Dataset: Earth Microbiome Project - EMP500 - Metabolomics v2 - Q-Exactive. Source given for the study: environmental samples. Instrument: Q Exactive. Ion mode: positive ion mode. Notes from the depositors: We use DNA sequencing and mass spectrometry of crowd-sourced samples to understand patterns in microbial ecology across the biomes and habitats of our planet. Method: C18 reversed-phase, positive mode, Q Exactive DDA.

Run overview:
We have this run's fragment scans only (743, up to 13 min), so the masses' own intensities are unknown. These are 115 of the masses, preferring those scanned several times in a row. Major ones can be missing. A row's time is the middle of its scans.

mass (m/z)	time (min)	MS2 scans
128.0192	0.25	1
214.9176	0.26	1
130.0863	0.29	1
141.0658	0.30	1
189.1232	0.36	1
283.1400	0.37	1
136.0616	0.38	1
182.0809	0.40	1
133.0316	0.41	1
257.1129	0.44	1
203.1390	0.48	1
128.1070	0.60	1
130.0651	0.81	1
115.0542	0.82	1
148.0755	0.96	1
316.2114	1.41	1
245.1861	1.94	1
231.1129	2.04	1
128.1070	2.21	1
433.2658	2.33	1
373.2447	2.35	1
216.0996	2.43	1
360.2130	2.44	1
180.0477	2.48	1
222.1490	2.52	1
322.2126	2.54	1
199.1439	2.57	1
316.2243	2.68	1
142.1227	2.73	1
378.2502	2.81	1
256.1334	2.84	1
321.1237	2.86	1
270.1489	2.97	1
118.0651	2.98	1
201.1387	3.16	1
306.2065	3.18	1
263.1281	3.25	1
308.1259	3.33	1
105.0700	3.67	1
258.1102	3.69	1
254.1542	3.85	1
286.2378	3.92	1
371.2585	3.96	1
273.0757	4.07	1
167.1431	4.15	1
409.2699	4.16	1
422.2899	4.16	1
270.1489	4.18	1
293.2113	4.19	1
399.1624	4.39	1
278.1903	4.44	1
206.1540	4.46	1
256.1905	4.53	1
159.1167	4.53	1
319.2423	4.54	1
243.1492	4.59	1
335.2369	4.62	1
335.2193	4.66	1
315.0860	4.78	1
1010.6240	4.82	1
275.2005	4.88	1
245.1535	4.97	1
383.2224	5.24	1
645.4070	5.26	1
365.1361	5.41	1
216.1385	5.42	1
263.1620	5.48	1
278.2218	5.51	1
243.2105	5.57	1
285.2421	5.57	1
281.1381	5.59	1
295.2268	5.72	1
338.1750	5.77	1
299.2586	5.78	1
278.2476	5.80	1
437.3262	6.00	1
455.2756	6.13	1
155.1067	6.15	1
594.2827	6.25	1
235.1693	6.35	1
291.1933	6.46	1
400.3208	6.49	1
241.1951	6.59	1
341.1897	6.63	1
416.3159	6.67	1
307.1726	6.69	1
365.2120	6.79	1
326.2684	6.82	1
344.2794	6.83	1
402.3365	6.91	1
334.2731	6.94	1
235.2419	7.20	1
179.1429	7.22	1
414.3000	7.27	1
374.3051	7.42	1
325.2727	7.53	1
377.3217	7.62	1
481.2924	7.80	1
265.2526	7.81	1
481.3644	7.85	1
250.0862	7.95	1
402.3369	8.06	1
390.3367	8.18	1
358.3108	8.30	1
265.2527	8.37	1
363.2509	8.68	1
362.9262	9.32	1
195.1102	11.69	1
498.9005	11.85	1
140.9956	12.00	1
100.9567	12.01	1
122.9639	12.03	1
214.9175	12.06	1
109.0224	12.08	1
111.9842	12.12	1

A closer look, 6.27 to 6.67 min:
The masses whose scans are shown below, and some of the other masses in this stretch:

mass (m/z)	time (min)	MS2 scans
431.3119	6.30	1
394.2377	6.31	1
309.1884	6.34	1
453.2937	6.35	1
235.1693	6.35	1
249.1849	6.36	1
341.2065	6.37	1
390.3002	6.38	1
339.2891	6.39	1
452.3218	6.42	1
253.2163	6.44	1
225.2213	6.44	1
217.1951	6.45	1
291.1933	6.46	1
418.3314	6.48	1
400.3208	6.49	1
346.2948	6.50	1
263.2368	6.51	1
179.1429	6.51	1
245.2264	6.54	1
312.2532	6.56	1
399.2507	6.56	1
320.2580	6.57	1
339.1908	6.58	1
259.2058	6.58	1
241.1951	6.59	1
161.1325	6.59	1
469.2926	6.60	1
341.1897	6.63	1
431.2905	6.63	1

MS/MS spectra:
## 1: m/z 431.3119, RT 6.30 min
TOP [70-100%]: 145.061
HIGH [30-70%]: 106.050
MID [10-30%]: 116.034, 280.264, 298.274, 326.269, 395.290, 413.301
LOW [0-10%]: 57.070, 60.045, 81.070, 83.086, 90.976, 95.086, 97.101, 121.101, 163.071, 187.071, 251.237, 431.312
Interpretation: Ion C22H43N2O6+, likely [M+H]+ of C22H42N2O6; structure open. Likely class: Carboxylic acids and derivatives.
Peak assignments:
  431.312: precursor
  413.301: C22H41N2O5+ (loss of H2O)
  395.290: C22H39N2O4+ (loss of 2 H2O)
  326.269: C19H36NO3+ (loss of C3H7NO3)
  298.274: C18H36NO2+ (loss of C4H7NO4)
  280.264: C18H34NO+ (loss of C4H9NO5)
  251.237: C17H31O+ (loss of C5H12N2O5)
  163.071: C5H11N2O4+
  145.061: C5H9N2O3+
  121.101: C9H13+
  116.034: C4H6NO3+
  106.050: C3H8NO3+
  97.101: C7H13+
  95.086: C7H11+
  60.045: C2H6NO+

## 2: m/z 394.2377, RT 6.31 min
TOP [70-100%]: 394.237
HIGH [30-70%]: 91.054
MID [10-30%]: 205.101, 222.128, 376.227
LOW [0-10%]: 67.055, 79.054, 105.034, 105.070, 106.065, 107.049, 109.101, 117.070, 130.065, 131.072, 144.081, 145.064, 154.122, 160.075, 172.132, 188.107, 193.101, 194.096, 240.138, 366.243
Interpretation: Composition C25H32NO3+; not identified further.
Peak assignments:
  394.237: precursor
  376.227: C25H30NO2+ (loss of H2O)
  366.243: C24H32NO2+ (loss of CO)
  222.128: C16H16N+ (loss of C9H16O3)
  205.101: C16H13+ (loss of C9H19NO3)
  193.101: C15H13+
  160.075: C10H10NO+
  154.122: C9H16NO+
  145.064: C10H9O+
  144.081: C10H10N+
  130.065: C9H8N+
  117.070: C9H9+
  109.101: C8H13+
  107.049: C7H7O+
  106.065: C7H8N+
  105.070: C8H9+
  91.054: C7H7+
  79.054: C6H7+

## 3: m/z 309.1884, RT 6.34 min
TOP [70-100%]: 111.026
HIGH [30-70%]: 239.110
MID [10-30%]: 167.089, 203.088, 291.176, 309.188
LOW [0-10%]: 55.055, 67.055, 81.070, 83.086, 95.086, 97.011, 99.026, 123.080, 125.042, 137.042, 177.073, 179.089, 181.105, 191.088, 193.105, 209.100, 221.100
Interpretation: Formula only (level 4): ion C18H29O2S+; adduct uncertain.
Peak assignments:
  309.188: precursor
  239.110: C13H19O2S+ (loss of C5H10)
  221.100: C13H17OS+ (loss of C5H12O)
  193.105: C12H17S+ (loss of C6H12O2)
  181.105: C11H17S+ (loss of C7H12O2)
  179.089: C11H15S+ (loss of C7H14O2)
  177.073: C11H13S+ (loss of C7H16O2)
  167.089: C10H15S+ (loss of C8H14O2)
  137.042: C8H9S+ (loss of C10H20O2)
  125.042: C7H9S+ (loss of C11H20O2)
  123.080: C8H11O+ (loss of C10H18OS)
  111.026: C6H7S+ (loss of C12H22O2)
  97.011: C5H5S+
  95.086: C7H11+
  83.086: C6H11+
  81.070: C6H9+
  55.055: C4H7+

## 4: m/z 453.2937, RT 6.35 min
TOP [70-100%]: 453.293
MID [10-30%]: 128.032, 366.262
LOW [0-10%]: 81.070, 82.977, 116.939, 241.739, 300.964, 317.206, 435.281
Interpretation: Appears at about the same time as scan 1, and the two masses fit one molecule, C22H42N2O6, as [M+H]+ there and [M+Na]+ here. That would make the ion C22H42N2NaO6+.
Peak assignments:
  453.293: precursor
  366.262: C19H37NNaO4+ (loss of C3H5NO2)
  317.206: C15H29N2O5+ (loss of C7H13NaO)
  128.032: C3H7NNaO3+
  81.070: C6H9+

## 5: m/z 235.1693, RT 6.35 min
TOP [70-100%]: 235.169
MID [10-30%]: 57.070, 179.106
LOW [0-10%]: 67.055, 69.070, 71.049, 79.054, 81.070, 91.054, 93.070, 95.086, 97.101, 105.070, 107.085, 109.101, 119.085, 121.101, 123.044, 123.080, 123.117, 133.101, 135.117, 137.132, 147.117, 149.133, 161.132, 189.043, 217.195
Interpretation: Ion C15H23O2+, likely [M+H]+ of C15H22O2; structure open.
Peak assignments:
  235.169: precursor
  179.106: C11H15O2+ (loss of C4H8)
  161.132: C12H17+ (loss of C3H6O2)
  149.133: C11H17+ (loss of C4H6O2)
  147.117: C11H15+ (loss of C4H8O2)
  137.132: C10H17+ (loss of C5H6O2)
  135.117: C10H15+ (loss of C5H8O2)
  133.101: C10H13+ (loss of C5H10O2)
  123.117: C9H15+ (loss of C6H8O2)
  123.080: C8H11O+ (loss of C7H12O)
  123.044: C7H7O2+ (loss of C8H16)
  121.101: C9H13+ (loss of C6H10O2)
  119.085: C9H11+ (loss of C6H12O2)
  109.101: C8H13+ (loss of C7H10O2)
  107.085: C8H11+ (loss of C7H12O2)
  105.070: C8H9+ (loss of C7H14O2)
  97.101: C7H13+ (loss of C8H10O2)
  95.086: C7H11+ (loss of C8H12O2)
  93.070: C7H9+ (loss of C8H14O2)
  91.054: C7H7+ (loss of C8H16O2)
  81.070: C6H9+ (loss of C9H14O2)
  79.054: C6H7+ (loss of C9H16O2)
  71.049: C4H7O+ (loss of C11H16O)
  69.070: C5H9+ (loss of C10H14O2)
  67.055: C5H7+ (loss of C10H16O2)
  57.070: C4H9+ (loss of C11H14O2)
Structure candidates for C15H22O2 [M+H]+, most likely first:
  3,5-Ditert-butyl-4-hydroxybenzaldehyde, CC(C)(C)c1cc(C=O)cc(C(C)(C)C)c1O 0.22
  3,5-Di-tert-butylsalicylaldehyde, CC(C)(C)c1cc(C=O)c(O)c(C(C)(C)C)c1 0.13
  3,5-Di-tert-butylbenzoic acid, CC(C)(C)c1cc(C(=O)O)cc(C(C)(C)C)c1 0.04
  not listed 0.61

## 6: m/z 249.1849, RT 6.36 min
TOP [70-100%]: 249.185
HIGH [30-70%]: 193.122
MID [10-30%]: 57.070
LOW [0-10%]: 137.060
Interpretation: Composition C16H25O2+; not identified further.
Peak assignments:
  249.185: precursor
  193.122: C12H17O2+ (loss of C4H8)
  137.060: C8H9O2+ (loss of C8H16)
  57.070: C4H9+ (loss of C12H16O2)

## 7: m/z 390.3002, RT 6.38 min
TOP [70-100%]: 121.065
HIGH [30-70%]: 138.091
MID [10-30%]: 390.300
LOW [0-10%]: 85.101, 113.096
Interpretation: Ion C24H40NO3+, likely [M+H]+ of C24H39NO3; structure open.
Peak assignments:
  390.300: precursor
  138.091: C8H12NO+
  121.065: C8H9O+
  113.096: C7H13O+
  85.101: C6H13+
Structure candidates for C24H39NO3 [M+H]+, most likely first:
  4-(heptadecanoylamino)benzoic acid, CCCCCCCCCCCCCCCCC(=O)Nc1ccc(C(=O)O)cc1 0.25
  not listed 0.75

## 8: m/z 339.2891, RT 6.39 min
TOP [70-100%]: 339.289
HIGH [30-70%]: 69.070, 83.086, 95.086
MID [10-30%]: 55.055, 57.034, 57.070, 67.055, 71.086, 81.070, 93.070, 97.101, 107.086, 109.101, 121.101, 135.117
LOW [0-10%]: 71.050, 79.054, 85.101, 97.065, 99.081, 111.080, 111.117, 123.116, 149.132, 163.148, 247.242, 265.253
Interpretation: Ion C21H39O3+, likely [M+H-H2O]+ of C21H40O4; structure open. Likely class: Glycerolipids.
Peak assignments:
  339.289: precursor
  265.253: C18H33O+ (loss of C3H6O2)
  247.242: C18H31+ (loss of C3H8O3)
  163.148: C12H19+ (loss of C9H20O3)
  149.132: C11H17+ (loss of C10H22O3)
  135.117: C10H15+
  123.116: C9H15+
  121.101: C9H13+
  111.117: C8H15+
  111.080: C7H11O+
  109.101: C8H13+
  107.086: C8H11+
  99.081: C6H11O+
  97.101: C7H13+
  97.065: C6H9O+
  95.086: C7H11+
  93.070: C7H9+
  85.101: C6H13+
  83.086: C6H11+
  81.070: C6H9+
  79.054: C6H7+
  71.086: C5H11+
  71.050: C4H7O+
  69.070: C5H9+
  67.055: C5H7+
  57.070: C4H9+
  57.034: C3H5O+
  55.055: C4H7+

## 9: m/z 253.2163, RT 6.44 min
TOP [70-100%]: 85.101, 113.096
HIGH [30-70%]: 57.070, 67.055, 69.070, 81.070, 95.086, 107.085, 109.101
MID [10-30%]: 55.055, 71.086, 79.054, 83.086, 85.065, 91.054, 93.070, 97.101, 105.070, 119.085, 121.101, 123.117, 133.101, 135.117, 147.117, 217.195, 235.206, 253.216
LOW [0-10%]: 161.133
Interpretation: Composition C16H29O2+; not identified further. Likely class: Fatty Acyls.
Peak assignments:
  253.216: precursor
  235.206: C16H27O+ (loss of H2O)
  217.195: C16H25+ (loss of 2 H2O)
  135.117: C10H15+ (loss of C6H14O2)
  133.101: C10H13+
  123.117: C9H15+ (loss of C7H14O2)
  121.101: C9H13+ (loss of C7H16O2)
  119.085: C9H11+
  113.096: C7H13O+ (loss of C9H16O)
  109.101: C8H13+ (loss of C8H16O2)
  107.085: C8H11+ (loss of C8H18O2)
  105.070: C8H9+
  97.101: C7H13+ (loss of C9H16O2)
  95.086: C7H11+ (loss of C9H18O2)
  93.070: C7H9+ (loss of C9H20O2)
  91.054: C7H7+
  85.101: C6H13+ (loss of C10H16O2)
  85.065: C5H9O+ (loss of C11H20O)
  83.086: C6H11+ (loss of C10H18O2)
  81.070: C6H9+ (loss of C10H20O2)
  79.054: C6H7+ (loss of C10H22O2)
  71.086: C5H11+ (loss of C11H18O2)
  69.070: C5H9+ (loss of C11H20O2)
  67.055: C5H7+ (loss of C11H22O2)
  57.070: C4H9+ (loss of C12H20O2)
  55.055: C4H7+ (loss of C12H22O2)

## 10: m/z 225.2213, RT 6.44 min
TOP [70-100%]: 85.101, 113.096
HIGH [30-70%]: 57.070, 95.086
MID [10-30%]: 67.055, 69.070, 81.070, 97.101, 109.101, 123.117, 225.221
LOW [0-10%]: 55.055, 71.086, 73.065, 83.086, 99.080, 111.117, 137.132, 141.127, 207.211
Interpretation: Composition C15H29O+; not identified further.
Peak assignments:
  225.221: precursor
  207.211: C15H27+ (loss of H2O)
  141.127: C9H17O+ (loss of C6H12)
  137.132: C10H17+ (loss of C5H12O)
  123.117: C9H15+ (loss of C6H14O)
  113.096: C7H13O+ (loss of C8H16)
  111.117: C8H15+ (loss of C7H14O)
  109.101: C8H13+ (loss of C7H16O)
  99.080: C6H11O+ (loss of C9H18)
  97.101: C7H13+ (loss of C8H16O)
  95.086: C7H11+ (loss of C8H18O)
  85.101: C6H13+ (loss of C9H16O)
  83.086: C6H11+ (loss of C9H18O)
  81.070: C6H9+ (loss of C9H20O)
  73.065: C4H9O+ (loss of C11H20)
  71.086: C5H11+ (loss of C10H18O)
  69.070: C5H9+ (loss of C10H20O)
  67.055: C5H7+ (loss of C10H22O)
  57.070: C4H9+ (loss of C11H20O)
  55.055: C4H7+ (loss of C11H22O)

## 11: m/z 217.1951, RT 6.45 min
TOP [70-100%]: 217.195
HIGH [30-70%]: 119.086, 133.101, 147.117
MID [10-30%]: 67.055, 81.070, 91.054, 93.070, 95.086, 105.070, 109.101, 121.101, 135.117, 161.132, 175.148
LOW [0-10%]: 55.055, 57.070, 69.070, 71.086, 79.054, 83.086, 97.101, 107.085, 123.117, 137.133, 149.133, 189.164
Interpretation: Composition C16H25+; not identified further.
Peak assignments:
  217.195: precursor
  189.164: C14H21+ (loss of C2H4)
  175.148: C13H19+ (loss of C3H6)
  161.132: C12H17+ (loss of C4H8)
  149.133: C11H17+ (loss of C5H8)
  147.117: C11H15+ (loss of C5H10)
  137.133: C10H17+ (loss of C6H8)
  135.117: C10H15+ (loss of C6H10)
  133.101: C10H13+ (loss of C6H12)
  123.117: C9H15+ (loss of C7H10)
  121.101: C9H13+ (loss of C7H12)
  119.086: C9H11+ (loss of C7H14)
  109.101: C8H13+ (loss of C8H12)
  107.085: C8H11+ (loss of C8H14)
  105.070: C8H9+ (loss of C8H16)
  97.101: C7H13+ (loss of C9H12)
  95.086: C7H11+ (loss of C9H14)
  93.070: C7H9+ (loss of C9H16)
  91.054: C7H7+ (loss of C9H18)
  83.086: C6H11+ (loss of C10H14)
  81.070: C6H9+ (loss of C10H16)
  79.054: C6H7+ (loss of C10H18)
  69.070: C5H9+ (loss of C11H16)
  67.055: C5H7+ (loss of C11H18)
  57.070: C4H9+ (loss of C12H16)
  55.055: C4H7+ (loss of C12H18)

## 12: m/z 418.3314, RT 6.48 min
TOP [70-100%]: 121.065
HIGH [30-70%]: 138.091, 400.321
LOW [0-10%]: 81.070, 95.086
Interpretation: Ion C26H44NO3+, likely [M+H]+ of C26H43NO3; structure open. Likely class: Phenols.
Peak assignments:
  400.321: C26H42NO2+ (loss of H2O)
  138.091: C8H12NO+
  121.065: C8H9O+
  81.070: C6H9+

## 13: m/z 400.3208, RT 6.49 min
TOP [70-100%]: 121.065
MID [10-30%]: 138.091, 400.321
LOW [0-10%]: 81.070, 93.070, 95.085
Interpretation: Comes out with scan 12, and together they fit one molecule, C26H43NO3, as [M+H]+ there and [M+H-H2O]+ here. That would make the ion C26H42NO2+.
Peak assignments:
  400.321: precursor
  138.091: C8H12NO+
  121.065: C8H9O+
  95.085: C7H11+
  81.070: C6H9+

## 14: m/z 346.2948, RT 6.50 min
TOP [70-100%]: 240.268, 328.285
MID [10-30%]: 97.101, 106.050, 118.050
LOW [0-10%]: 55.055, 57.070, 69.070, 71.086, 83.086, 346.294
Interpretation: Ion C19H40NO4+, likely [M+H]+ of C19H39NO4; structure open.
Peak assignments:
  346.294: precursor
  328.285: C19H38NO3+ (loss of H2O)
  240.268: C16H34N+ (loss of C3H6O4)
  118.050: C4H8NO3+
  106.050: C3H8NO3+
  97.101: C7H13+
  83.086: C6H11+
  69.070: C5H9+
  57.070: C4H9+
  55.055: C4H7+

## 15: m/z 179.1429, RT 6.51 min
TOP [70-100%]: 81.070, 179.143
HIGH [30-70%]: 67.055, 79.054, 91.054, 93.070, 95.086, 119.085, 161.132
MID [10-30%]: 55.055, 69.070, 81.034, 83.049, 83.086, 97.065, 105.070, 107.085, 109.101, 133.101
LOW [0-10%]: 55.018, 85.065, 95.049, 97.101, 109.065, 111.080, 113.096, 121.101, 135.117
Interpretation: Composition C12H19O+; not identified further.
Peak assignments:
  179.143: precursor
  161.132: C12H17+ (loss of H2O)
  135.117: C10H15+ (loss of C2H4O)
  133.101: C10H13+ (loss of C2H6O)
  121.101: C9H13+ (loss of C3H6O)
  119.085: C9H11+ (loss of C3H8O)
  113.096: C7H13O+ (loss of C5H6)
  111.080: C7H11O+ (loss of C5H8)
  109.101: C8H13+ (loss of C4H6O)
  109.065: C7H9O+ (loss of C5H10)
  107.085: C8H11+ (loss of C4H8O)
  105.070: C8H9+ (loss of C4H10O)
  97.101: C7H13+ (loss of C5H6O)
  97.065: C6H9O+ (loss of C6H10)
  95.086: C7H11+ (loss of C5H8O)
  95.049: C6H7O+ (loss of C6H12)
  93.070: C7H9+ (loss of C5H10O)
  91.054: C7H7+ (loss of C5H12O)
  85.065: C5H9O+ (loss of C7H10)
  83.086: C6H11+ (loss of C6H8O)
  83.049: C5H7O+ (loss of C7H12)
  81.070: C6H9+ (loss of C6H10O)
  81.034: C5H5O+ (loss of C7H14)
  79.054: C6H7+ (loss of C6H12O)
  69.070: C5H9+ (loss of C7H10O)
  67.055: C5H7+ (loss of C7H12O)
  55.055: C4H7+ (loss of C8H12O)
  55.018: C3H3O+ (loss of C9H16)

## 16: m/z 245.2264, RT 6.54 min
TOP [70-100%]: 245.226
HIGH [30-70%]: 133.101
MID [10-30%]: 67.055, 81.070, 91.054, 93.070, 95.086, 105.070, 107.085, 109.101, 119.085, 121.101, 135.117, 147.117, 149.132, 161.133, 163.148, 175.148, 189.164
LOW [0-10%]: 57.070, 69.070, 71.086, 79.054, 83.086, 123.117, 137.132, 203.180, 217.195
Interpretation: Composition C18H29+; not identified further.
Peak assignments:
  245.226: precursor
  217.195: C16H25+ (loss of C2H4)
  203.180: C15H23+ (loss of C3H6)
  189.164: C14H21+ (loss of C4H8)
  175.148: C13H19+ (loss of C5H10)
  163.148: C12H19+ (loss of C6H10)
  161.133: C12H17+ (loss of C6H12)
  149.132: C11H17+ (loss of C7H12)
  147.117: C11H15+ (loss of C7H14)
  137.132: C10H17+ (loss of C8H12)
  135.117: C10H15+ (loss of C8H14)
  133.101: C10H13+ (loss of C8H16)
  123.117: C9H15+ (loss of C9H14)
  121.101: C9H13+ (loss of C9H16)
  119.085: C9H11+ (loss of C9H18)
  109.101: C8H13+ (loss of C10H16)
  107.085: C8H11+ (loss of C10H18)
  105.070: C8H9+ (loss of C10H20)
  95.086: C7H11+ (loss of C11H18)
  93.070: C7H9+ (loss of C11H20)
  91.054: C7H7+ (loss of C11H22)
  83.086: C6H11+ (loss of C12H18)
  81.070: C6H9+ (loss of C12H20)
  79.054: C6H7+ (loss of C12H22)
  71.086: C5H11+ (loss of C13H18)
  69.070: C5H9+ (loss of C13H20)
  67.055: C5H7+ (loss of C13H22)
  57.070: C4H9+ (loss of C14H20)

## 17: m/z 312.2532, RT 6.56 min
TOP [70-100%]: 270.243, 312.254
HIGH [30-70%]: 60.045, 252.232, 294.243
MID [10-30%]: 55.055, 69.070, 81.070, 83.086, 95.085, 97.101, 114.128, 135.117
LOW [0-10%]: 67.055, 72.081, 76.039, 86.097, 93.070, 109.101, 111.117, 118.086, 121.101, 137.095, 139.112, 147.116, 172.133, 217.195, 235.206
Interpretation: Composition C18H34NO3+; not identified further.
Peak assignments:
  312.254: precursor
  294.243: C18H32NO2+ (loss of H2O)
  270.243: C16H32NO2+ (loss of C2H2O)
  252.232: C16H30NO+ (loss of C2H4O2)
  235.206: C16H27O+ (loss of C2H7NO2)
  217.195: C16H25+
  172.133: C9H18NO2+ (loss of C9H16O)
  147.116: C11H15+
  139.112: C9H15O+ (loss of C9H19NO2)
  137.095: C9H13O+ (loss of C9H21NO2)
  135.117: C10H15+ (loss of C8H19NO3)
  121.101: C9H13+ (loss of C9H21NO3)
  118.086: C5H12NO2+ (loss of C13H22O)
  114.128: C7H16N+ (loss of C11H18O3)
  111.117: C8H15+
  109.101: C8H13+
  97.101: C7H13+
  95.085: C7H11+
  93.070: C7H9+
  86.097: C5H12N+
  83.086: C6H11+
  81.070: C6H9+
  76.039: C2H6NO2+
  72.081: C4H10N+
  69.070: C5H9+
  67.055: C5H7+
  60.045: C2H6NO+
  55.055: C4H7+

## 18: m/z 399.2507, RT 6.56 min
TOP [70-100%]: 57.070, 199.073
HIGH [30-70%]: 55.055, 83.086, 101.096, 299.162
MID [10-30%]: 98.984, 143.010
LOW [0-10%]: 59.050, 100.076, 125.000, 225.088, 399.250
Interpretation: Best structure, with high confidence: Tri(butoxyethyl)phosphate, CCCCOCCOP(=O)(OCCOCCCC)OCCOCCCC (C18H39O7P, [M+H]+).
Peak assignments:
  399.250: precursor
  299.162: C12H28O6P+ from *OP(=O)(OCCOCCCC)OCCOCCCC
  225.088: C8H18O5P+ (loss of C10H22O2)
  199.073: C6H16O5P+
  143.010: C2H8O5P+
  125.000: C2H6O4P+
  101.096: C6H13O+ from *CCOCCCC
  98.984: H4O4P+
  83.086: C6H11+
  59.050: C3H7O+
  57.070: C4H9+ from *CCCC
  55.055: C4H7+
Structure candidates for C18H39O7P [M+H]+, most likely first:
  Tri(butoxyethyl)phosphate, CCCCOCCOP(=O)(OCCOCCCC)OCCOCCCC 0.97
  not listed 0.03

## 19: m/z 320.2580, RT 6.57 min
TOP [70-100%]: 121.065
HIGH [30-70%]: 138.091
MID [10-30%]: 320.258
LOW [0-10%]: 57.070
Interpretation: [M+H]+ of C20H33NO2; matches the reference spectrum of c1cc(CCNC(=O)CCCCCCCCCCC)ccc1O. Branching and double-bond position are not determined by this spectrum.
Peak assignments:
  320.258: precursor
  138.091: C8H12NO+ (loss of C12H22O)
  121.065: C8H9O+ (loss of C12H25NO)
  57.070: C4H9+

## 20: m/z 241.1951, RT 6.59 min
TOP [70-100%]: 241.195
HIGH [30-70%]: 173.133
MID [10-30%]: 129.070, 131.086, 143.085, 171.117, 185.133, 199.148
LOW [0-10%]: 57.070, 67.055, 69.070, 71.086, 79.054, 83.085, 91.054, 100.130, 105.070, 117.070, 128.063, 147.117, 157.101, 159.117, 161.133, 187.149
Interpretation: Composition C18H25+; not identified further.
Peak assignments:
  241.195: precursor
  199.148: C15H19+ (loss of C3H6)
  187.149: C14H19+ (loss of C4H6)
  185.133: C14H17+ (loss of C4H8)
  173.133: C13H17+ (loss of C5H8)
  171.117: C13H15+ (loss of C5H10)
  161.133: C12H17+ (loss of C6H8)
  159.117: C12H15+ (loss of C6H10)
  157.101: C12H13+ (loss of C6H12)
  147.117: C11H15+ (loss of C7H10)
  143.085: C11H11+ (loss of C7H14)
  131.086: C10H11+ (loss of C8H14)
  129.070: C10H9+ (loss of C8H16)
  117.070: C9H9+ (loss of C9H16)
  105.070: C8H9+ (loss of C10H16)
  91.054: C7H7+ (loss of C11H18)
  83.085: C6H11+ (loss of C12H14)
  79.054: C6H7+ (loss of C12H18)
  71.086: C5H11+ (loss of C13H14)
  69.070: C5H9+ (loss of C13H16)
  67.055: C5H7+ (loss of C13H18)
  57.070: C4H9+ (loss of C14H16)

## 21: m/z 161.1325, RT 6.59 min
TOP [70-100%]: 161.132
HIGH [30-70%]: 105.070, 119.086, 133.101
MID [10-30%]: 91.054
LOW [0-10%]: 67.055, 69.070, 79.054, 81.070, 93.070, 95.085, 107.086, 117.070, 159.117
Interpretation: Composition C12H17+; not identified further.
Peak assignments:
  161.132: precursor
  133.101: C10H13+ (loss of C2H4)
  119.086: C9H11+ (loss of C3H6)
  117.070: C9H9+ (loss of C3H8)
  105.070: C8H9+ (loss of C4H8)
  95.085: C7H11+ (loss of C5H6)
  93.070: C7H9+ (loss of C5H8)
  91.054: C7H7+ (loss of C5H10)
  81.070: C6H9+ (loss of C6H8)
  79.054: C6H7+ (loss of C6H10)
  69.070: C5H9+ (loss of C7H8)
  67.055: C5H7+ (loss of C7H10)

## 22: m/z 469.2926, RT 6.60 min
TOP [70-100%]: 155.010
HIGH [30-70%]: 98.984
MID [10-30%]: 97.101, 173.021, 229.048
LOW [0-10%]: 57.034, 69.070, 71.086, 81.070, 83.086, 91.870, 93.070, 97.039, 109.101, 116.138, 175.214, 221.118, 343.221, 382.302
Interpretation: Lipid LPG O-16:1 (C22H45O8P, [M+H]+); chains and positions are not fixed.
Peak assignments:
  229.048: C6H14O7P+
  173.021: C3H10O6P+
  155.010: C3H8O5P+
  109.101: C8H13+
  98.984: H4O4P+
  97.101: C7H13+
  93.070: C7H9+
  83.086: C6H11+
  81.070: C6H9+
  71.086: C5H11+
  69.070: C5H9+
  57.034: C3H5O+

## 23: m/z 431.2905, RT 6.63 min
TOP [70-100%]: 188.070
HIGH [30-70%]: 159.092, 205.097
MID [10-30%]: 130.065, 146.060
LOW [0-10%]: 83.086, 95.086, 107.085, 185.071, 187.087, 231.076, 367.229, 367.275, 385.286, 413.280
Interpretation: Ion C25H39N2O4+, likely [M+H]+ of C25H38N2O4; structure open. Likely class: Carboxylic acids and derivatives.
Peak assignments:
  413.280: C25H37N2O3+ (loss of H2O)
  385.286: C24H37N2O2+ (loss of CH2O2)
  367.275: C24H35N2O+ (loss of CH2O2 + H2O)
  231.076: C12H11N2O3+
  205.097: C11H13N2O2+
  188.070: C11H10NO2+
  187.087: C11H11N2O+
  185.071: C11H9N2O+
  159.092: C10H11N2+
  146.060: C9H8NO+
  130.065: C9H8N+
  107.085: C8H11+
  95.086: C7H11+
  83.086: C6H11+

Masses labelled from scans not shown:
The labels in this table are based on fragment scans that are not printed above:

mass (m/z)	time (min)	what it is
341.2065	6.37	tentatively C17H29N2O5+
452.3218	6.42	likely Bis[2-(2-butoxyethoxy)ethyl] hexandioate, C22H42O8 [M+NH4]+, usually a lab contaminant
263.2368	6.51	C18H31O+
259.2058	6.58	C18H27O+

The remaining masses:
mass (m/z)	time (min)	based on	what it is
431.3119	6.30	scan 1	probably C22H42N2O6 [M+H]+
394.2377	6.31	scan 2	C25H32NO3+
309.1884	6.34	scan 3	C18H29O2S+
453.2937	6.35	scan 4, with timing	probably [M+Na]+ of the molecule that gives 431.3119 (C22H42N2O6)
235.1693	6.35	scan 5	probably C15H22O2 [M+H]+
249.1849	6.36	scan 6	C16H25O2+
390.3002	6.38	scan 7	probably C24H39NO3 [M+H]+
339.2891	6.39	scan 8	probably C21H40O4 [M+H-H2O]+
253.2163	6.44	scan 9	C16H29O2+
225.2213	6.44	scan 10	C15H29O+
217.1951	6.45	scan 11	C16H25+
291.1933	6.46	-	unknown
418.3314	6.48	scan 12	probably C26H43NO3 [M+H]+
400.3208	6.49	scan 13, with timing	probably [M+H-H2O]+ of the molecule that gives 418.3314 (C26H43NO3)
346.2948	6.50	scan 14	probably C19H39NO4 [M+H]+
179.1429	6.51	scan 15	C12H19O+
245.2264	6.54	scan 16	C18H29+
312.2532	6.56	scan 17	C18H34NO3+
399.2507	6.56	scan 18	Tri(butoxyethyl)phosphate, C18H39O7P [M+H]+, usually a lab contaminant
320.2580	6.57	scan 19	putatively CCCCCCCCCCCC(=O)NCCc1ccc(O)cc1 or an isomer, C20H33NO2 [M+H]+
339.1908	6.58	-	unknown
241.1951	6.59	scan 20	C18H25+
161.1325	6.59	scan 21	C12H17+
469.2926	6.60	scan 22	LPG O-16:1, C22H45O8P [M+H]+
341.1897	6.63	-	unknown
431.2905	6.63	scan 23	probably C25H38N2O4 [M+H]+

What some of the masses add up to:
- At 6.30 min, 2 masses probably come from one molecule, C22H42N2O6: 431.3119 [M+H]+ and 453.2937 [M+Na]+.
- At 6.48 min, 2 masses probably come from one molecule, C26H43NO3: 418.3314 [M+H]+ and 400.3208 [M+H-H2O]+.